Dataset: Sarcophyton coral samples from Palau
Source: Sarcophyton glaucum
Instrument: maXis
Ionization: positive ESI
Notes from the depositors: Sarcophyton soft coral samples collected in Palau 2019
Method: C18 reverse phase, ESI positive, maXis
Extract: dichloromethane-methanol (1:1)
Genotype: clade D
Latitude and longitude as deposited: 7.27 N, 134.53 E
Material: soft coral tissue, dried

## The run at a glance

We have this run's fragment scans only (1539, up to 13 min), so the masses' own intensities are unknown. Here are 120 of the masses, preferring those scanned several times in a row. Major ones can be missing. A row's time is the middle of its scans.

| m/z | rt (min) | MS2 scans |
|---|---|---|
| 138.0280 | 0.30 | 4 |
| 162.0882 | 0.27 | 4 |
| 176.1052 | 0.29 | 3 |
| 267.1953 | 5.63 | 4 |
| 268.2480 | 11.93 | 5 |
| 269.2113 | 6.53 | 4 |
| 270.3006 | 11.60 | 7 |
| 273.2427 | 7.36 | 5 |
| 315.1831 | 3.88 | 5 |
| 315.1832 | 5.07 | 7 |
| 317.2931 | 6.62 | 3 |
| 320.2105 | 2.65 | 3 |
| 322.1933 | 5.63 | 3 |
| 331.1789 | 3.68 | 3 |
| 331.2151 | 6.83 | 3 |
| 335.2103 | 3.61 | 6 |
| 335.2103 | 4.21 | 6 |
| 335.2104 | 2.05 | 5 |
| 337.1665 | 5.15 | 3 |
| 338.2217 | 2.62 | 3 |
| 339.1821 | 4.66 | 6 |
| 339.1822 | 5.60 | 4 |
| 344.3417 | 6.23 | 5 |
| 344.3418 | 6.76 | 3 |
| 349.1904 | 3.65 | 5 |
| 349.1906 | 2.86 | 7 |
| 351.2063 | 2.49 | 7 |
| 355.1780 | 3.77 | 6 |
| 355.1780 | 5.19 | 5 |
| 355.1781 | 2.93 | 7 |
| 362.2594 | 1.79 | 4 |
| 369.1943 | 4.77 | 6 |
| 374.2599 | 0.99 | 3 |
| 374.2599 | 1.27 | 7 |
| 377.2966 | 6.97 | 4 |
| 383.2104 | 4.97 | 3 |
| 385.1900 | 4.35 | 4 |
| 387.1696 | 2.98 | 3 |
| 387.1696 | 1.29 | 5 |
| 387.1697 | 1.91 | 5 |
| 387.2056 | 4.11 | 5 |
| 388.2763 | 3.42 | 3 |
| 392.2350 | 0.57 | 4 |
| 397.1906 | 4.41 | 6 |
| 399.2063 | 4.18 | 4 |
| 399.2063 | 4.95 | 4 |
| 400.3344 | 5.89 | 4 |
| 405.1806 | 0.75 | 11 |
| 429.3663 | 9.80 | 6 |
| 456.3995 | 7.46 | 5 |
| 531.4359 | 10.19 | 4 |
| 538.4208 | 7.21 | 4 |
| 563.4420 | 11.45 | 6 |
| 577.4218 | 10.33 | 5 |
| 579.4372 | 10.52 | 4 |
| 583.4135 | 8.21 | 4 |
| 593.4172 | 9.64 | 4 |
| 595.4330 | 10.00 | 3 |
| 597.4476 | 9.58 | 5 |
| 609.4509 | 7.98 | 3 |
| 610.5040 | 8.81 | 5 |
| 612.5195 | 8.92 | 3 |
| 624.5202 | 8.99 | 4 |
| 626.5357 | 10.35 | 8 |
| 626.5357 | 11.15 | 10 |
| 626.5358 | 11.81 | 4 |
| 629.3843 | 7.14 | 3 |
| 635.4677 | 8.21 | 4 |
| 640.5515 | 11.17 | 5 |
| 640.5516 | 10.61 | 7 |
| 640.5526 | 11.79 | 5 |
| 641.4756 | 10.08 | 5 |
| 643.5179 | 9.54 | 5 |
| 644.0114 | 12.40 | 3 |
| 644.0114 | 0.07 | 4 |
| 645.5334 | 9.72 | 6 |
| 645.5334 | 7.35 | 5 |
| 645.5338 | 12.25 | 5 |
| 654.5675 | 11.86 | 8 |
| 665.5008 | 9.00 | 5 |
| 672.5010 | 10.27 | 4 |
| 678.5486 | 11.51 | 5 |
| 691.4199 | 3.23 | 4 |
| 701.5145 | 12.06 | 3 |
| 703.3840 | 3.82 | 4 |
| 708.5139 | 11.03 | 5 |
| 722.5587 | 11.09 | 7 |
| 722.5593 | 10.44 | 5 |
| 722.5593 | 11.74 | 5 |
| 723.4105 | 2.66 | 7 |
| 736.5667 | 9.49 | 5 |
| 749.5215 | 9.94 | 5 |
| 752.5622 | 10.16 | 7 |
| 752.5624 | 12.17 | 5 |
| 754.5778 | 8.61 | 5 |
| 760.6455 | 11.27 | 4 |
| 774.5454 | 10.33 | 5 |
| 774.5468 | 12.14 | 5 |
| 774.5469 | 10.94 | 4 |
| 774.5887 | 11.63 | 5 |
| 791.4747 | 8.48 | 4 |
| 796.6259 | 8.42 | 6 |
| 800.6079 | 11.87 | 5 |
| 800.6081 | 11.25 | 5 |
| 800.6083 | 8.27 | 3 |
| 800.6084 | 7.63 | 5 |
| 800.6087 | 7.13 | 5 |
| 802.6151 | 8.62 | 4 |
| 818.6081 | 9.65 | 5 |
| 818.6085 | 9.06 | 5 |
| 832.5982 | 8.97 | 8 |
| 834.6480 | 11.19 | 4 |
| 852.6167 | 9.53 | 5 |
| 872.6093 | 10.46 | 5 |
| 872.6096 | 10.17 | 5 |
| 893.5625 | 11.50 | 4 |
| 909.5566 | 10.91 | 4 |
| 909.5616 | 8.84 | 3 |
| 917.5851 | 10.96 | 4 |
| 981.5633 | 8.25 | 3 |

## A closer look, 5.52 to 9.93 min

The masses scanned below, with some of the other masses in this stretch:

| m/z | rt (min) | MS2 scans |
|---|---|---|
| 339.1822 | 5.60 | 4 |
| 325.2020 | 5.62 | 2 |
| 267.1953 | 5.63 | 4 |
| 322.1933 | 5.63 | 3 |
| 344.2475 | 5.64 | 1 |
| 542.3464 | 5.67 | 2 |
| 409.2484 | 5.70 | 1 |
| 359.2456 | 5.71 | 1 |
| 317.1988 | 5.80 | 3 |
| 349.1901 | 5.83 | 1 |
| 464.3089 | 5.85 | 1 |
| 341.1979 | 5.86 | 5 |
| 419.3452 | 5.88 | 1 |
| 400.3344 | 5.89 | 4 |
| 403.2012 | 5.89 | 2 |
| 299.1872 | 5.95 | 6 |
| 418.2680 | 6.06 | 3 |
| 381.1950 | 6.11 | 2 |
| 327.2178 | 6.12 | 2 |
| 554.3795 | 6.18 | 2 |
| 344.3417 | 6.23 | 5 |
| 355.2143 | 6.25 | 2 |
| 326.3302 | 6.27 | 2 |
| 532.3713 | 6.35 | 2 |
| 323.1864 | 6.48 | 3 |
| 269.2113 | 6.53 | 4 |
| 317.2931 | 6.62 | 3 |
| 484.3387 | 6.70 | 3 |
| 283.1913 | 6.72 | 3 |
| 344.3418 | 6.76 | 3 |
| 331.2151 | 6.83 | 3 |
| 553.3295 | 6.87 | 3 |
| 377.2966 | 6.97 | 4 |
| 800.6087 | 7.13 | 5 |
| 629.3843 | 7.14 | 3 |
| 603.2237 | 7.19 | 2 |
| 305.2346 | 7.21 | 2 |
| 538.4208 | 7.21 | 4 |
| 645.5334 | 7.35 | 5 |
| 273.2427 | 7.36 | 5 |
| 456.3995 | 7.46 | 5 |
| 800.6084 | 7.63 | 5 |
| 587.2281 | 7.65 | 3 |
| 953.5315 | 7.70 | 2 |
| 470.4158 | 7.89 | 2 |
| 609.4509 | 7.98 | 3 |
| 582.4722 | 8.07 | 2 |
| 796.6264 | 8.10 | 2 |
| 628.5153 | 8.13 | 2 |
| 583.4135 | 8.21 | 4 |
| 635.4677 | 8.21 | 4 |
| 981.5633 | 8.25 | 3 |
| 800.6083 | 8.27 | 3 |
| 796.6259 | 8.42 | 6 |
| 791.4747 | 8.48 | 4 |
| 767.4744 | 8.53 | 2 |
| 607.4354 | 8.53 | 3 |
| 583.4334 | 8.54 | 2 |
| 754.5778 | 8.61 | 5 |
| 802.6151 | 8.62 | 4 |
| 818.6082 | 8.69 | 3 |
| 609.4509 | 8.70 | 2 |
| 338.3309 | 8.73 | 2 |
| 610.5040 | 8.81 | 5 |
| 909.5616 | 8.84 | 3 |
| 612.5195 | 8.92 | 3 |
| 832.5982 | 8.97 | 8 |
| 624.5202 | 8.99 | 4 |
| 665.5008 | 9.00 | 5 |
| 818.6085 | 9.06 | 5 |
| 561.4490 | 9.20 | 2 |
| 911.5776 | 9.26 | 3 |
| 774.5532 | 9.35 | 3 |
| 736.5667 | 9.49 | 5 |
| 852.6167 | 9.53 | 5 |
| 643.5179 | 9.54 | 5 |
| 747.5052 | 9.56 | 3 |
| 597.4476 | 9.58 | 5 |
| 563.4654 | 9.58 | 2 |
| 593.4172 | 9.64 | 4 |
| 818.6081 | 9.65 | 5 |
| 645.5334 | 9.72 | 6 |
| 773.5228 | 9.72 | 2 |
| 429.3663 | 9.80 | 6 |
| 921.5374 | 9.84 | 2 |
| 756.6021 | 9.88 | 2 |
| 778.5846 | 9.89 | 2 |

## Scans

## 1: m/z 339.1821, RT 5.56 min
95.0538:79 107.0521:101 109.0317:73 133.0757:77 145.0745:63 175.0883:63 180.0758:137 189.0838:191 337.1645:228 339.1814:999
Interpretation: Composition C18H27O6+; not identified further. May be an in-source fragment.

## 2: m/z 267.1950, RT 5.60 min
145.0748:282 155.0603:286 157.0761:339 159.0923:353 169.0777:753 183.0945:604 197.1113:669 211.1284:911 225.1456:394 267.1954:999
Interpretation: Unknown.

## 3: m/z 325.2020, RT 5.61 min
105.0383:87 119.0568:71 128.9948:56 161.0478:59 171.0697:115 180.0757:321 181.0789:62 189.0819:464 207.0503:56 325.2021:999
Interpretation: No confident match or formula.

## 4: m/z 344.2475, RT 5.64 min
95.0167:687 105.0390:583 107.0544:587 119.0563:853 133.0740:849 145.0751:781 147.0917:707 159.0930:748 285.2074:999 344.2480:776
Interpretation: No annotation.

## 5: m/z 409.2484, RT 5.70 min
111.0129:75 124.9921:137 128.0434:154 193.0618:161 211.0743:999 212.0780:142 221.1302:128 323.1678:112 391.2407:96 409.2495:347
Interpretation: Best ion formula, uncertain: C25H33N2O3+.

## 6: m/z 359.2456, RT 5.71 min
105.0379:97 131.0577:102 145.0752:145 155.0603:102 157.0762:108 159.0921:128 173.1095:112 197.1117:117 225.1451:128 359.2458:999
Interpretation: By mass alone: 157.0762 C10H9N2+.

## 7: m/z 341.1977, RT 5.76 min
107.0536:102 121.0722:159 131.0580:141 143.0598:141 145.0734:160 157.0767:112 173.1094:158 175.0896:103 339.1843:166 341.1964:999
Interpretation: By mass alone: 143.0598 C9H7N2+.

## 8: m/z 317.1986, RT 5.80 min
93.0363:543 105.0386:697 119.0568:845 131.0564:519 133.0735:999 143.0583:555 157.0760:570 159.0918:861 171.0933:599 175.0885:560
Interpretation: By mass alone: 157.0760 C10H9N2+.

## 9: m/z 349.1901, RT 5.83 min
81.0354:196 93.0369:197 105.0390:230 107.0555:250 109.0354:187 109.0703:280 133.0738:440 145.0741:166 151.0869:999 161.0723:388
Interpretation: By mass alone: 151.0869 C8H11N2O+.

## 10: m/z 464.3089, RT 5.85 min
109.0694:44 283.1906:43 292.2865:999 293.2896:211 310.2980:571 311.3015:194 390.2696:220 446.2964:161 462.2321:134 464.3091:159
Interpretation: Mass differences fit H2O to 446.2964.

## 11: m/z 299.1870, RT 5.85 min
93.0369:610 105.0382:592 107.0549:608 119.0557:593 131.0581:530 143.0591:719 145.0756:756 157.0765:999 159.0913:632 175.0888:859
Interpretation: By mass alone: 157.0765 C10H9N2+, 145.0756 C9H9N2+.

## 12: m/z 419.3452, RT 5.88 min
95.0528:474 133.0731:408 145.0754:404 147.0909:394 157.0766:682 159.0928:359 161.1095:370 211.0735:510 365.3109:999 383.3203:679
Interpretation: By mass alone: 157.0766 C10H9N2+.

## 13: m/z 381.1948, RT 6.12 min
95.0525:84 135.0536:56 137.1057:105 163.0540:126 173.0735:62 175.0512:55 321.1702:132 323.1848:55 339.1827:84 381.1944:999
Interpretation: Mass differences fit C2H2O to 339.1827.

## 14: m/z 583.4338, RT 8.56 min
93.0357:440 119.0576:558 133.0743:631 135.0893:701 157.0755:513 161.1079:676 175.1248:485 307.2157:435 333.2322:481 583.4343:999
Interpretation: By mass alone: 161.1079 C10H13N2+, 157.0755 C10H9N2+.

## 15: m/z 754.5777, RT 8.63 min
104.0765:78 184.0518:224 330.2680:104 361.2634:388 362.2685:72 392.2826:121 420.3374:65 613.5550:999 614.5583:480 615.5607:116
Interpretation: Best ion formula, uncertain: C43H81NO7P+. (p = 0.52).
Peaks: 613.5550 C41H73O3+ (C2H8NO4P lost)

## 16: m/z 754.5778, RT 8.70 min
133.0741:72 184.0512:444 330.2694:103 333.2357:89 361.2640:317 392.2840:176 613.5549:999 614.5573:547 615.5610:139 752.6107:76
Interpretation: Best ion formula, uncertain: C43H81NO7P+. (p = 0.52).
Peaks: 184.0512 C12H8O2+• | 613.5549 C41H73O3+ (C2H8NO4P lost)

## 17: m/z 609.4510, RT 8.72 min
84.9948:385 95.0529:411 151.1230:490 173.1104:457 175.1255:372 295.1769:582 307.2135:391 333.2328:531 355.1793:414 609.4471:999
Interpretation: By mass alone: 151.1230 C9H15N2+.

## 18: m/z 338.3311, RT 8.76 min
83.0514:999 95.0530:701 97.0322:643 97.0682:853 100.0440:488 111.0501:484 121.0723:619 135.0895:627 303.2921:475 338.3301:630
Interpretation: Unknown.

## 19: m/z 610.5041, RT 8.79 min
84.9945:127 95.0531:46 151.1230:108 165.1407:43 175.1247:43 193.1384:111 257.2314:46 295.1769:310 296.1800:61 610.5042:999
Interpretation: By mass alone: 151.1230 C9H15N2+.

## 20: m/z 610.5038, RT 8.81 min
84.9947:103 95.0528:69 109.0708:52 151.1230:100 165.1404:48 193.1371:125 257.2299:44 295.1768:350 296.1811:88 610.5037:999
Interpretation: By mass alone: 151.1230 C9H15N2+.

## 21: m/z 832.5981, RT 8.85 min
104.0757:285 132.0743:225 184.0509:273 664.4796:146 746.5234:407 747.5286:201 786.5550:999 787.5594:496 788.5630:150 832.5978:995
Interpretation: Mass differences fit C2H6O to 786.5550.

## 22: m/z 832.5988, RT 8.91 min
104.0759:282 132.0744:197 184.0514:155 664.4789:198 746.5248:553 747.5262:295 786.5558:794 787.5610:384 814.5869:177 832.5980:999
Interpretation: Mass differences fit H2O to 814.5869, C2H6O to 786.5558.

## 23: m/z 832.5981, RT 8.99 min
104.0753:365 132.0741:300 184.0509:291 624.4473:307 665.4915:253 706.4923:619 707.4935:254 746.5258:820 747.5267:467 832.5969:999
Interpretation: No annotation.

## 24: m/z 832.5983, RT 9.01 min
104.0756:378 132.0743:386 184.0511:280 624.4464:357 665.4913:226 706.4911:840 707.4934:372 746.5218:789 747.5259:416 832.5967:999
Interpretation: Unassigned.

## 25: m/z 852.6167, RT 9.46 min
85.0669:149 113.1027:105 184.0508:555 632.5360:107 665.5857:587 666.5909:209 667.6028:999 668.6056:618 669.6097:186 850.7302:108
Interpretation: Best ion formula, uncertain: C48H87NO9P+.

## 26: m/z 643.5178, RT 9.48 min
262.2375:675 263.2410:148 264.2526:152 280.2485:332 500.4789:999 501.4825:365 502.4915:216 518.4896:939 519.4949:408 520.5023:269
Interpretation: Best ion formula, uncertain: C36H72N2O5P+. This ion alone may not settle the call.

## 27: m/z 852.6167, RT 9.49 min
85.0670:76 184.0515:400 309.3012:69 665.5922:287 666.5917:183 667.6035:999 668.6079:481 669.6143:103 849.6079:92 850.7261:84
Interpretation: Best ion formula, uncertain: C48H87NO9P+. (p = 0.52).
Peaks: 667.6035 C45H79O3+ (C3H8NO6P lost)

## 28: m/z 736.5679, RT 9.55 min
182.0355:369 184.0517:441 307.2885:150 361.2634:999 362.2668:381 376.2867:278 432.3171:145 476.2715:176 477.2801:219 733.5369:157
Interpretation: Unknown.

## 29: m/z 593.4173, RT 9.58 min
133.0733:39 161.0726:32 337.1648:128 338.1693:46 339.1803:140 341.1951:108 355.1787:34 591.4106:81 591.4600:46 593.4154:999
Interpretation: Best ion formula, uncertain: C33H57N2O7+. (p = 0.59).
Peaks: 337.1648 C18H25O6+ | 339.1803 C18H27O6+ | 341.1951 C18H29O6+ | 593.4154 C33H57N2O7+ precursor

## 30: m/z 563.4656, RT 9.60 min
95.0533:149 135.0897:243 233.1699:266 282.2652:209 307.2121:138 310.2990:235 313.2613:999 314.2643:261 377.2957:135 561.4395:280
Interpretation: Unassigned.

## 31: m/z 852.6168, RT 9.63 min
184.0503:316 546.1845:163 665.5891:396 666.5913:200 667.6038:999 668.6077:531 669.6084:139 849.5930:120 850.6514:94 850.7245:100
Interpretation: Best ion formula, uncertain: C48H87NO9P+. (p = 0.52).
Peaks: 665.5891 C45H77O3+ (C3H10NO6P lost) | 667.6038 C45H79O3+ (C3H8NO6P lost) | 668.6077 C45H80O3+•

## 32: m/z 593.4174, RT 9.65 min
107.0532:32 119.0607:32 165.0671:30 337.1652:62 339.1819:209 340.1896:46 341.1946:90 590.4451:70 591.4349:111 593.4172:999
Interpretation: By mass alone: 119.0607 C7H7N2+.

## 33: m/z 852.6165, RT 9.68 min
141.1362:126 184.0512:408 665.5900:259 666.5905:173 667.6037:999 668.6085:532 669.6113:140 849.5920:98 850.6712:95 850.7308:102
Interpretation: Best ion formula, uncertain: C48H87NO9P+. (p = 0.52).
Peaks: 667.6037 C45H79O3+ (C3H8NO6P lost) | 668.6085 C41H83NO3P+ (C7H4O6 lost)

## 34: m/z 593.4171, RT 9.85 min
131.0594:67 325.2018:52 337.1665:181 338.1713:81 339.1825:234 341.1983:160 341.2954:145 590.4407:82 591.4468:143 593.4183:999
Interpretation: No annotation.

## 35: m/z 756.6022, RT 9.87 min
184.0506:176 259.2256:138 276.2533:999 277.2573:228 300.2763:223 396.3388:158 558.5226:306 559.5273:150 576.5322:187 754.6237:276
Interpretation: Best ion formula, uncertain: C43H82NO9+. A better scan would help confirm this.

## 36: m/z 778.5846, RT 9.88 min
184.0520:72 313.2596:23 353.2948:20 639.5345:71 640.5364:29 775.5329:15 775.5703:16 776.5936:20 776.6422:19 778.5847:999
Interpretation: Best ion formula, uncertain: C43H81NNaO9+. This ion alone may not settle the call.

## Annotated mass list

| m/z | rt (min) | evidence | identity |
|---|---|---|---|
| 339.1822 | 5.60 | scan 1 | probably C18H27O6+ |
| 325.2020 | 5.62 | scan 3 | unknown |
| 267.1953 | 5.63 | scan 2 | unknown |
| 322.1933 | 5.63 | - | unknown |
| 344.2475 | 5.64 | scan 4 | unknown |
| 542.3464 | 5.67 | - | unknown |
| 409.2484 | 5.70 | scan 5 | tentatively C25H33N2O3+ |
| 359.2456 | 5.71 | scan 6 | unknown |
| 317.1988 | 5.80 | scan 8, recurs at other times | unknown (perhaps background, or a peak's tail) |
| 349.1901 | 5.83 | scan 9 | unknown |
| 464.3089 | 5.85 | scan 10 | unknown |
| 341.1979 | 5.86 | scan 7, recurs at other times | unknown (perhaps background, or a peak's tail) |
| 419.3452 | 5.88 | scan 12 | unknown |
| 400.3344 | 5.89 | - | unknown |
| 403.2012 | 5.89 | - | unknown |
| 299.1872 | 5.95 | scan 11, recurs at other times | unknown (perhaps background, or a peak's tail) |
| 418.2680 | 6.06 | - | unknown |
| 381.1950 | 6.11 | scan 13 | unknown |
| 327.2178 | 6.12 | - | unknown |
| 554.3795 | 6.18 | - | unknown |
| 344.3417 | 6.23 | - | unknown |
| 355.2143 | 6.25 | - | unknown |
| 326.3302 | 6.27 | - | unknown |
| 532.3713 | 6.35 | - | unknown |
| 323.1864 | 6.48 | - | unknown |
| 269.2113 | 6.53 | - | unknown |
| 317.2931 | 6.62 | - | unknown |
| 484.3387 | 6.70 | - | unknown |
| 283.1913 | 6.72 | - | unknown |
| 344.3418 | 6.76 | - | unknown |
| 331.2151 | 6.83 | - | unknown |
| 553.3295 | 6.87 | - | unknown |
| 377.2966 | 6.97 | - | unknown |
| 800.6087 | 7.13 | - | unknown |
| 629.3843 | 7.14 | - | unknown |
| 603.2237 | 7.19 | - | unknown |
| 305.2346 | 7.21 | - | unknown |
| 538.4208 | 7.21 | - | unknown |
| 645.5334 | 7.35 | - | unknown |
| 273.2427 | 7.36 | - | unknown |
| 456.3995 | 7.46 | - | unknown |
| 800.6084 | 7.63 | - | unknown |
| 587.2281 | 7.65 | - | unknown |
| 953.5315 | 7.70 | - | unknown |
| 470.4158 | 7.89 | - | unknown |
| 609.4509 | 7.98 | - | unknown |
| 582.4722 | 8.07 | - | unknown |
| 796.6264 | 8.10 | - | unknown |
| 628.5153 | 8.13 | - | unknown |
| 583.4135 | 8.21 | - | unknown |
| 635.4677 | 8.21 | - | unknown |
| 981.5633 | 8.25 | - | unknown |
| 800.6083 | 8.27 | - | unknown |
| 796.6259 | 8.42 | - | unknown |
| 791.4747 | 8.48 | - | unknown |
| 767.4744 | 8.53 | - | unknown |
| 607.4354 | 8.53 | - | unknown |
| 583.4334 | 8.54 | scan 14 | unknown |
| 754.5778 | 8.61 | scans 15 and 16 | tentatively C43H81NO7P+ |
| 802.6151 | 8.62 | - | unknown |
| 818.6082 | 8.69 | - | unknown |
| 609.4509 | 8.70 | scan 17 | unknown |
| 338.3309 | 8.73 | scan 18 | unknown |
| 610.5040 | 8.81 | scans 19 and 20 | unknown |
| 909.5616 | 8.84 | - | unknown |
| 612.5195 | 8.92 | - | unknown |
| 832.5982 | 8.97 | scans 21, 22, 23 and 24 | unknown |
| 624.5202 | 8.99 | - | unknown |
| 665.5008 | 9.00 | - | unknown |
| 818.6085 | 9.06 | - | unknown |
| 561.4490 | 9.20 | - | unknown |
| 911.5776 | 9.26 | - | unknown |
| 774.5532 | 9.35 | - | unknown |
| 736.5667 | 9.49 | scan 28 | unknown |
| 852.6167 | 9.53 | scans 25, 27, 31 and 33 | tentatively C48H87NO9P+ |
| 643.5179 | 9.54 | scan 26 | tentatively C36H72N2O5P+ |
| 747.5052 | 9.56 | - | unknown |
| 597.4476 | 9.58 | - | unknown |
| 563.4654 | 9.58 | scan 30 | unknown |
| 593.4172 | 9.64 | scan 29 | tentatively C33H57N2O7+ |
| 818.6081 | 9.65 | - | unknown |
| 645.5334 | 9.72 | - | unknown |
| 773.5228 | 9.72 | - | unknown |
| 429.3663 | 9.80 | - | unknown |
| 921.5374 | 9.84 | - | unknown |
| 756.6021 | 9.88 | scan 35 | tentatively C43H82NO9+ |
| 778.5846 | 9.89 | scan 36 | tentatively C43H81NNaO9+ |